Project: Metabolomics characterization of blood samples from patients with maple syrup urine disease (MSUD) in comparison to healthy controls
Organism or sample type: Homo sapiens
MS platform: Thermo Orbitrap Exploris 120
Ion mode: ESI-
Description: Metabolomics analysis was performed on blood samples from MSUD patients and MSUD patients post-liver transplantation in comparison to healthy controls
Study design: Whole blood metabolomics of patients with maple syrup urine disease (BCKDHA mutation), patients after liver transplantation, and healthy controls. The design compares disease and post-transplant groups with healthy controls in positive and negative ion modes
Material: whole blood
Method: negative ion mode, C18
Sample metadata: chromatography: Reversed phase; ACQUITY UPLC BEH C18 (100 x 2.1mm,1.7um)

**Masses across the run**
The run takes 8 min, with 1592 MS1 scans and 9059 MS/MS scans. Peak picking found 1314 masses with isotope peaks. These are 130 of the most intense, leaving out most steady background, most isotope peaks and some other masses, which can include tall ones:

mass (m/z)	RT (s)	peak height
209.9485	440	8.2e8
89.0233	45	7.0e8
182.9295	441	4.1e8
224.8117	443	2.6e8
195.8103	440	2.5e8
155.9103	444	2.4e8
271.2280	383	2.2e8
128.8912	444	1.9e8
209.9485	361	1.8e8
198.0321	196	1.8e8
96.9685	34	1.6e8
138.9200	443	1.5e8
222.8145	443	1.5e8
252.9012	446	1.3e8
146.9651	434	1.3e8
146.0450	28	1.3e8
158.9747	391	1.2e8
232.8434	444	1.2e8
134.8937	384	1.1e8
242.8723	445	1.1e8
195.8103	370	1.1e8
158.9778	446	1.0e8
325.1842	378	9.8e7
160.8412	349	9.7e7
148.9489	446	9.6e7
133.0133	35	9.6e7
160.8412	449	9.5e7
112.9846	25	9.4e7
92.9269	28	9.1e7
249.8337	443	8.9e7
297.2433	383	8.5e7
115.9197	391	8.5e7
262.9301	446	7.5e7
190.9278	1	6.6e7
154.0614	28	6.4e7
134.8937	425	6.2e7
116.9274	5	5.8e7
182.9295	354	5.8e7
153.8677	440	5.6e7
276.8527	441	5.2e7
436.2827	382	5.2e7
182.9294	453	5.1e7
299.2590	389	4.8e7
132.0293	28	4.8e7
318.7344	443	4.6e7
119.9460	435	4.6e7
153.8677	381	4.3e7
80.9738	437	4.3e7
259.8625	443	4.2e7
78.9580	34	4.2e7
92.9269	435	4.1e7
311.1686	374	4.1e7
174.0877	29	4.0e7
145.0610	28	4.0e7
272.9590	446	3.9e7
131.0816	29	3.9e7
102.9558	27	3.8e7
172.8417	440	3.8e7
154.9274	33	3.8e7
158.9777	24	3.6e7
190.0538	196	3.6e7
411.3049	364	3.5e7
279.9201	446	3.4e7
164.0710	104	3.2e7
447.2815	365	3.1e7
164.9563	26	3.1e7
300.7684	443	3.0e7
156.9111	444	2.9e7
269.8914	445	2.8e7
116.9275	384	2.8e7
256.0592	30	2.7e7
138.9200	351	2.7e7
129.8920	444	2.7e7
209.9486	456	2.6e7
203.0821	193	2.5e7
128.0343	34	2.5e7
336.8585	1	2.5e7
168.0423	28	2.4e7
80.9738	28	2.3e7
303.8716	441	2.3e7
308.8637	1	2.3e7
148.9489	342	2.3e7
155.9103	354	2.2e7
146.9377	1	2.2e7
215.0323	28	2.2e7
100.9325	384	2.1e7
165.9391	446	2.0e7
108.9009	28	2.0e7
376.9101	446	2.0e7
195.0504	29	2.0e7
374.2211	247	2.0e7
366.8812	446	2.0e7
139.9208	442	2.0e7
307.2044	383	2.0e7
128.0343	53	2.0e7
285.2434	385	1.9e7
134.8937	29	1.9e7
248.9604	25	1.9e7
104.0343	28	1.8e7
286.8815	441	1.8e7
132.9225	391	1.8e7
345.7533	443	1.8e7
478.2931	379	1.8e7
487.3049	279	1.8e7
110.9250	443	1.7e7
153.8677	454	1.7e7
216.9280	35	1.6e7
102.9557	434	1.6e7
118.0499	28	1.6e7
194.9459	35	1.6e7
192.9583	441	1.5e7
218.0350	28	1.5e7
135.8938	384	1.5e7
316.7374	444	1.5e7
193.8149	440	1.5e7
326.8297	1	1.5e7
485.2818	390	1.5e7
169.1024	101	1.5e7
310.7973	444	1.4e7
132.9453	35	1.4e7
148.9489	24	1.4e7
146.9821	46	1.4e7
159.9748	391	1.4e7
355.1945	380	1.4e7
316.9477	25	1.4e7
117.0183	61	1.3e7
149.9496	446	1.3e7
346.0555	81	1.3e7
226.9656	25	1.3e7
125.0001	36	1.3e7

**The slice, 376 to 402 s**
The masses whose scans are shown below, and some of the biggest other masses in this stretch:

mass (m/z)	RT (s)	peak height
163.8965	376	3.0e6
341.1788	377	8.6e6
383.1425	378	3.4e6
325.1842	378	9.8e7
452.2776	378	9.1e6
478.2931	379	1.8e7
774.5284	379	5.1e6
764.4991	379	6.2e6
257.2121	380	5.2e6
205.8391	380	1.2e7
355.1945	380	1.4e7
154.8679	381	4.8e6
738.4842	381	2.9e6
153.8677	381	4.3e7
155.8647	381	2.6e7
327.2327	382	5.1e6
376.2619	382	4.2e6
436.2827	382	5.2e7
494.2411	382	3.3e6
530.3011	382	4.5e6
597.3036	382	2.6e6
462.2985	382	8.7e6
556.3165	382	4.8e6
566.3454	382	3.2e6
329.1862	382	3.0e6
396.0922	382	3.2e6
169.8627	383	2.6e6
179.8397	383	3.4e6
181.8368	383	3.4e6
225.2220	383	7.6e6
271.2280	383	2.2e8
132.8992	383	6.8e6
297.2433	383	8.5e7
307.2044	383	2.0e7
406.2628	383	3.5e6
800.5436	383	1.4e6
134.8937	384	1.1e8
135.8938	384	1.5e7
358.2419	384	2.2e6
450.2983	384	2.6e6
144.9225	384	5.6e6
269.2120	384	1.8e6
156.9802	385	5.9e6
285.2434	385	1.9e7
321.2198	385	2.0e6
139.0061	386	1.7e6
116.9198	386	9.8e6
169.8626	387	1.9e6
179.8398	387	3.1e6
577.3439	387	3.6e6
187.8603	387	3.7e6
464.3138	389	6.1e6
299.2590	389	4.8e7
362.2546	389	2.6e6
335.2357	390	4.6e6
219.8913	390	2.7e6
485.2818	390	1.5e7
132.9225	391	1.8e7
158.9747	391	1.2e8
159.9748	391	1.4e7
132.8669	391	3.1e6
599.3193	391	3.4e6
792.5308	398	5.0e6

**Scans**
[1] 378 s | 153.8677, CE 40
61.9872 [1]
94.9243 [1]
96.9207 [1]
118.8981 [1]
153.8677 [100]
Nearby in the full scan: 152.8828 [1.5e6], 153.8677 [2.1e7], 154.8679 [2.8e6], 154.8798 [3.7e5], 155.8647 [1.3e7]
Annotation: Reads as inorganic or metal-containing ion.

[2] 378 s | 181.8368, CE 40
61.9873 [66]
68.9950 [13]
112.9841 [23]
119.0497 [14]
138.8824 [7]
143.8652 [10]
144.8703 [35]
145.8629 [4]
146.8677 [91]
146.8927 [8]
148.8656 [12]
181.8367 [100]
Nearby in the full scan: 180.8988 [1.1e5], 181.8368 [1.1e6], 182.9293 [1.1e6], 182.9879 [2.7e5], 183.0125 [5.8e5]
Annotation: Reads as inorganic or metal-containing ion.

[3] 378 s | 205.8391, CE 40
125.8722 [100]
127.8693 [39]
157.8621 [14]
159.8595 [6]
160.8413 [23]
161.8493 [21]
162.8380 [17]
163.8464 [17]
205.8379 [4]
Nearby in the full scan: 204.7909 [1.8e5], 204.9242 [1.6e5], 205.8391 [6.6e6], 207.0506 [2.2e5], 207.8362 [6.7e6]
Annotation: Reads as inorganic or metal-containing ion.

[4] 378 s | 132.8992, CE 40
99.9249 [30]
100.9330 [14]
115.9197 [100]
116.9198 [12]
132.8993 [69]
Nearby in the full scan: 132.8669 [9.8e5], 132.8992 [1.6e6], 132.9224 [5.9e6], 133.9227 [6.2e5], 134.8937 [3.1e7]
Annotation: Reads as inorganic or metal-containing ion. The spectrum may be mixed.

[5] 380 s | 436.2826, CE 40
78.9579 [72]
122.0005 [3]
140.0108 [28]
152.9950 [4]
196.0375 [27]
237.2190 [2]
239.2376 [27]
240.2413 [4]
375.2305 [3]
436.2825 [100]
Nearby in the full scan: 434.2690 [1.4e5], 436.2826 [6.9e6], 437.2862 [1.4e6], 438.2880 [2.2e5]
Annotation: Ion formula C21H43NO6P-; adduct and structure open. Likely class: Glycerophospholipids.
Peak formulas, by exact mass: 78.9579 O3P-; 122.0005 C2H5NO3P-; 140.0108 C2H7NO4P-; 152.9950 C3H6O5P-; 196.0375 C5H11NO5P-; 436.2825 C21H43NO6P- precursor

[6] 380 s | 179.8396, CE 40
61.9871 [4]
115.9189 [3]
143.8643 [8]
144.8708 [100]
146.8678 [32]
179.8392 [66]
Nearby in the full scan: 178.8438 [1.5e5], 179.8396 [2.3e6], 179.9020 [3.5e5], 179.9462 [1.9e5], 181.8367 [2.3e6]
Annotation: Reads as inorganic or metal-containing ion.

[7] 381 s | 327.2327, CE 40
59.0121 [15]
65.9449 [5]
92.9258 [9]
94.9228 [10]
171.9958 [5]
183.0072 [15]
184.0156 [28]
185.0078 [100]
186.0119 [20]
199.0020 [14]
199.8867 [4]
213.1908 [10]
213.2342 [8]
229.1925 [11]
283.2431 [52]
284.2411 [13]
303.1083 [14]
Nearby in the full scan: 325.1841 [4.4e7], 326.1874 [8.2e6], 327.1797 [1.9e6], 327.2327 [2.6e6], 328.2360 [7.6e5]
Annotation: Ion formula C22H31O2-; adduct and structure open. This scan alone may not settle the call. The spectrum may be mixed.

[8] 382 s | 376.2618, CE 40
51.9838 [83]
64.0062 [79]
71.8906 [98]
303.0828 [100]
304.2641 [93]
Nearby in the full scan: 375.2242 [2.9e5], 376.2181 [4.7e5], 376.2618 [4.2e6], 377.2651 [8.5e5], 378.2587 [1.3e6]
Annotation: Ion formula C19H39NO4P-; adduct and structure open. This ion alone may not settle the call. Much of the strong signal is not assigned to this ion.

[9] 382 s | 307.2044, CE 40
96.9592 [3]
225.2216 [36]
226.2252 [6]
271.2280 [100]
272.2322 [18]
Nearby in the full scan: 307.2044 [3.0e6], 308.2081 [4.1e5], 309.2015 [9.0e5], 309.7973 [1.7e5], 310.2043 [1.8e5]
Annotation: Ion formula C16H32ClO3-; adduct and structure open. This ion alone may not settle the call.

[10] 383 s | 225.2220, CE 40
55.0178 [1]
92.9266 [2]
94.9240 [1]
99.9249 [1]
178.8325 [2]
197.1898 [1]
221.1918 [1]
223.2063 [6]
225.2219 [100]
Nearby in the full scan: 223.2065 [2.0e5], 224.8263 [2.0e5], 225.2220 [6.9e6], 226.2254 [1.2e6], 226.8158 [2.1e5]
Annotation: Elutes with scan 9, which has this ion among its fragments, so it may be a piece broken off in the ion source. From this scan alone: Ion C15H29O-, likely [M-H]- of C15H30O; structure open.

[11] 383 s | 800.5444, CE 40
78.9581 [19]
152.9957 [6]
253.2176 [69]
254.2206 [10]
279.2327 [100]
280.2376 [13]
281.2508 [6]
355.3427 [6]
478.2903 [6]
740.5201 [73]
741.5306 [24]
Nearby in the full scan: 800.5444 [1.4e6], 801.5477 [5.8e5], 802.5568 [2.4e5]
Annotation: Ion formula C43H79NO10P-; adduct and structure open.

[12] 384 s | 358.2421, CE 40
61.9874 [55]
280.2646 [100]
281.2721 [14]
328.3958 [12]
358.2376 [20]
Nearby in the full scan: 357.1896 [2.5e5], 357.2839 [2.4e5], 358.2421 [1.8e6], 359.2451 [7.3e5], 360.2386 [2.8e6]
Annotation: Best ion formula, uncertain: C19H36NO3S-.

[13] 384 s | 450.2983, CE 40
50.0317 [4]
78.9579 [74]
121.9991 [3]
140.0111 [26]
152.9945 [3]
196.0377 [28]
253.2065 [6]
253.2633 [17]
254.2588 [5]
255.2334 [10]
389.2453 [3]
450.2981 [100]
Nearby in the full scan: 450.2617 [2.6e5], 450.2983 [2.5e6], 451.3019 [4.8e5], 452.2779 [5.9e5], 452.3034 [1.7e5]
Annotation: Tentatively the lipid LPE O-17:1 (C22H46NO6P, [M-H]-).
Peak formulas, by exact mass: 78.9579 O3P-; 140.0111 C2H7NO4P-; 152.9945 C3H6O5P-; 450.2981 C22H45NO6P- precursor

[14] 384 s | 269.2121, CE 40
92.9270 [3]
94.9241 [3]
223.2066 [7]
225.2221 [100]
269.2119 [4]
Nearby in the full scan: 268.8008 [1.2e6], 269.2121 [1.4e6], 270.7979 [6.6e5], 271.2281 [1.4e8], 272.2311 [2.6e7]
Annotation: Ion formula C16H29O3-; adduct and structure open.

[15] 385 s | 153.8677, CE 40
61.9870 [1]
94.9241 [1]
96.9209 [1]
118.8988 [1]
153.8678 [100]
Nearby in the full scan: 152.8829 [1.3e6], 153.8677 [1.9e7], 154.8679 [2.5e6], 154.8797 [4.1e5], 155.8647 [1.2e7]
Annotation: Reads as inorganic or metal-containing ion.

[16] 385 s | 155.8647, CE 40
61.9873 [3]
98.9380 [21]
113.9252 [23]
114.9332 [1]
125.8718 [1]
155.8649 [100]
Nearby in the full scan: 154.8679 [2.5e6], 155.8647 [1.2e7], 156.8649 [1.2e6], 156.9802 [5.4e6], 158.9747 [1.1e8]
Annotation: Reads as inorganic or metal-containing ion.

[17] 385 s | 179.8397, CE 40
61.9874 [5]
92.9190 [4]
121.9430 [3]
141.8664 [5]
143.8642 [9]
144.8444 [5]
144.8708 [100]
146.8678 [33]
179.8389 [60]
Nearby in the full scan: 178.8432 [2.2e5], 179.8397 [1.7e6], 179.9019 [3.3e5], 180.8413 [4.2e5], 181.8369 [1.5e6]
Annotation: Reads as inorganic or metal-containing ion.

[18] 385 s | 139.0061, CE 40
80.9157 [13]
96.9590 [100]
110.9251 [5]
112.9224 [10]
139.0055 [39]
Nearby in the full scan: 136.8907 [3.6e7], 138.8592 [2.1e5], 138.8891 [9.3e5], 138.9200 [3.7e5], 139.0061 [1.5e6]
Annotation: Ion C3H7O4S-, likely [M-H]- of C3H8O4S; structure open. The spectrum may be mixed.
Candidates for C3H8O4S [M-H]-, with the chance of each: propyl hydrogen sulfate, CCCOS(=O)(=O)O 0.10; propan-2-yl hydrogen sulfate, CC(C)OS(=O)(=O)O 0.08; none of these 0.82
Peak formulas, by exact mass: 96.9590 HO4S-; 139.0055 C3H7O4S- precursor

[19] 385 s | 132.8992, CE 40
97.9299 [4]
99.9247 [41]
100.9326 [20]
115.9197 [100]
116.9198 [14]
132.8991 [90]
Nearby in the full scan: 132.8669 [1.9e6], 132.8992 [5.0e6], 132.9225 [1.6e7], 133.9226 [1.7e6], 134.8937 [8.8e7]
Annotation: Reads as inorganic or metal-containing ion. The spectrum may be mixed.

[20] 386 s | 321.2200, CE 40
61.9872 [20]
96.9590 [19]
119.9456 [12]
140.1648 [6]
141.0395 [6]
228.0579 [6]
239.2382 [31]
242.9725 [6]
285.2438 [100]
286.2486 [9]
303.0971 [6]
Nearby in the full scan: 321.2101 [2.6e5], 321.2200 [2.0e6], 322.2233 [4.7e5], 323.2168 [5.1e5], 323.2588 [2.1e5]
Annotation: Ion formula C17H34ClO3-; adduct and structure open. This ion alone may not settle the call.

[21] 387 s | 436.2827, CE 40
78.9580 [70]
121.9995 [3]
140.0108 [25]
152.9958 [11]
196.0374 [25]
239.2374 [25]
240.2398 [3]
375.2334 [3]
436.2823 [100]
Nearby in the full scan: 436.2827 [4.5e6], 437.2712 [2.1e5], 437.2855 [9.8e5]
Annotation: Ion formula C21H43NO6P-; adduct and structure open. Likely class: Glycerophospholipids.
Peak formulas, by exact mass: 78.9580 O3P-; 121.9995 C2H5NO3P-; 140.0108 C2H7NO4P-; 196.0374 C5H11NO5P-; 436.2823 C21H43NO6P- precursor

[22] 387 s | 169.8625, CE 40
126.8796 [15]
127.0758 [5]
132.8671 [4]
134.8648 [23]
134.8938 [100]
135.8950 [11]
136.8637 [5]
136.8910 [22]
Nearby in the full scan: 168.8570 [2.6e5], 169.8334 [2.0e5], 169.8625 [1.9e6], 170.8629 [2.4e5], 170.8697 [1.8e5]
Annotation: Reads as inorganic or metal-containing ion.

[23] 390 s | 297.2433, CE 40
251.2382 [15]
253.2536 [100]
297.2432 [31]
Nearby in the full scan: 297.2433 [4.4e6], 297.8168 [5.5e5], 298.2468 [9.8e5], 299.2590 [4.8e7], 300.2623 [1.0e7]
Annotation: Ion formula C18H33O3-; adduct and structure open. This scan alone may not settle the call.

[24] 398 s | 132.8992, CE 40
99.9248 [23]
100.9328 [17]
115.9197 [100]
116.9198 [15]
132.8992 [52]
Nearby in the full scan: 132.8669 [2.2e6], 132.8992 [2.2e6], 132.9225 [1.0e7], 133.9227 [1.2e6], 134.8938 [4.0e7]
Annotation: Reads as inorganic or metal-containing ion. The spectrum may be mixed.

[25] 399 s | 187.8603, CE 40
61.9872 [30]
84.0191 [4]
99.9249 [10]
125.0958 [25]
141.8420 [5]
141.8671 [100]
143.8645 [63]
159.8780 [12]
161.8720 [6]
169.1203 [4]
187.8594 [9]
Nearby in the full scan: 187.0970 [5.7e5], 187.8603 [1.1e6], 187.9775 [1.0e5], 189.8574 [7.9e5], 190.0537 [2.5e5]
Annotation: Reads as inorganic or metal-containing ion.

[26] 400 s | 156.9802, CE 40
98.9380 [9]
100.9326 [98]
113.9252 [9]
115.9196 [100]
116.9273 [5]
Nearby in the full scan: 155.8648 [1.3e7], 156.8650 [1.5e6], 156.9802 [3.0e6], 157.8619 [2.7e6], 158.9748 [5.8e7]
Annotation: Reads as inorganic or metal-containing ion.

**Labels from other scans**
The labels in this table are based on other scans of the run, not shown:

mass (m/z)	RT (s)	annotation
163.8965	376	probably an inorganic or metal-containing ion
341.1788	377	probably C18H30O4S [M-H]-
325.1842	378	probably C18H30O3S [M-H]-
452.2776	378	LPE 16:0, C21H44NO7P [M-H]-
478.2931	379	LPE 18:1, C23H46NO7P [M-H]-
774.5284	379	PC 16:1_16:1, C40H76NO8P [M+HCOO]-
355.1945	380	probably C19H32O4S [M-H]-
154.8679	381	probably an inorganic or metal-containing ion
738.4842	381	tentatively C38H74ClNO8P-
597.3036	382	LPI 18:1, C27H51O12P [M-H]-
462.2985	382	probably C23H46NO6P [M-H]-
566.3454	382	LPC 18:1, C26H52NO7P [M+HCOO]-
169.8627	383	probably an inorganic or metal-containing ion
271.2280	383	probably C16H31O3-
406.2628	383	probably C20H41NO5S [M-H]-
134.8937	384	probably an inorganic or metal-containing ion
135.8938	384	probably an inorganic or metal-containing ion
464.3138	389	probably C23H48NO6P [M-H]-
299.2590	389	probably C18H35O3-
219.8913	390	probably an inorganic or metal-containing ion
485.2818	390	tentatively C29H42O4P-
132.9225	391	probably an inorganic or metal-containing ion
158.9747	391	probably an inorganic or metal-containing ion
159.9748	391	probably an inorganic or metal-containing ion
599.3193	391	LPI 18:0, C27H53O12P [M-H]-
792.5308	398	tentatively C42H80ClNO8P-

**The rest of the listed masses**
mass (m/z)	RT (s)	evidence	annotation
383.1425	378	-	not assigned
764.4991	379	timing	probably [M+Cl]- of the molecule that gives 774.5284 (PC 16:1_16:1)
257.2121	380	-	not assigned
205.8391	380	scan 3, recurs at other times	probably an inorganic or metal-containing ion (perhaps background, or a peak's tail)
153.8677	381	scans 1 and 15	probably an inorganic or metal-containing ion
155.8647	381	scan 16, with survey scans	probably an isotope peak of 153.8677
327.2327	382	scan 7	probably C22H31O2- (the spectrum may be mixed)
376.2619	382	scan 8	probably C19H39NO4P- (the spectrum may be mixed)
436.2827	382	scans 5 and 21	C21H43NO6P-
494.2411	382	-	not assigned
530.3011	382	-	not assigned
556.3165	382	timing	probably [M+Cl]- of the molecule that gives 566.3454 (LPC 18:1)
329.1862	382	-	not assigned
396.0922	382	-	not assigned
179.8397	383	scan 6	probably an inorganic or metal-containing ion
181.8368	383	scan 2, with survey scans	probably an isotope peak of 179.8397
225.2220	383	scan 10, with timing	C15H29O-, probably an in-source fragment of the molecule that gives 307.2044 (C16H32ClO3-)
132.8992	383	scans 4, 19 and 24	probably an inorganic or metal-containing ion
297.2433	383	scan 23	probably C18H33O3-
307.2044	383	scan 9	probably C16H32ClO3-
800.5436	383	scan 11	probably C43H79NO10P-
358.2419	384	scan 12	tentatively C19H36NO3S-
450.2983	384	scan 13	tentatively LPE O-17:1, C22H46NO6P [M-H]-
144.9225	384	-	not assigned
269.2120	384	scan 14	probably C16H29O3-
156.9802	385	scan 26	probably an inorganic or metal-containing ion
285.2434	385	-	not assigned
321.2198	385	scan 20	probably C17H34ClO3-
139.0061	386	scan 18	probably C3H8O4S [M-H]- (the spectrum may be mixed)
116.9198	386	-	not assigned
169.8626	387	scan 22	probably an inorganic or metal-containing ion
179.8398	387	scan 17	probably an inorganic or metal-containing ion
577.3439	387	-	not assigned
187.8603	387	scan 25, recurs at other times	probably an inorganic or metal-containing ion (perhaps background, or a peak's tail)
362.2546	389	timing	probably [M+NO3]- of the molecule that gives 299.2590 (C18H36O3)
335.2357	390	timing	probably [M+Cl]- of the molecule that gives 299.2590 (C18H36O3)
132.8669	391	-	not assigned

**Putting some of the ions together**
- At 379 s, 2 masses probably come from one molecule, PC 16:1_16:1 (C40H76NO8P): 774.5284 [M+HCOO]- and 764.4991 [M+Cl]-.
- At 382 s, 2 masses probably come from one molecule, LPC 18:1 (C26H52NO7P): 566.3454 [M+HCOO]- and 556.3165 [M+Cl]-.
- At 389 s, 3 masses probably come from one molecule, C18H36O3: 299.2590 [M-H]-, 335.2357 [M+Cl]- and 362.2546 [M+NO3]-.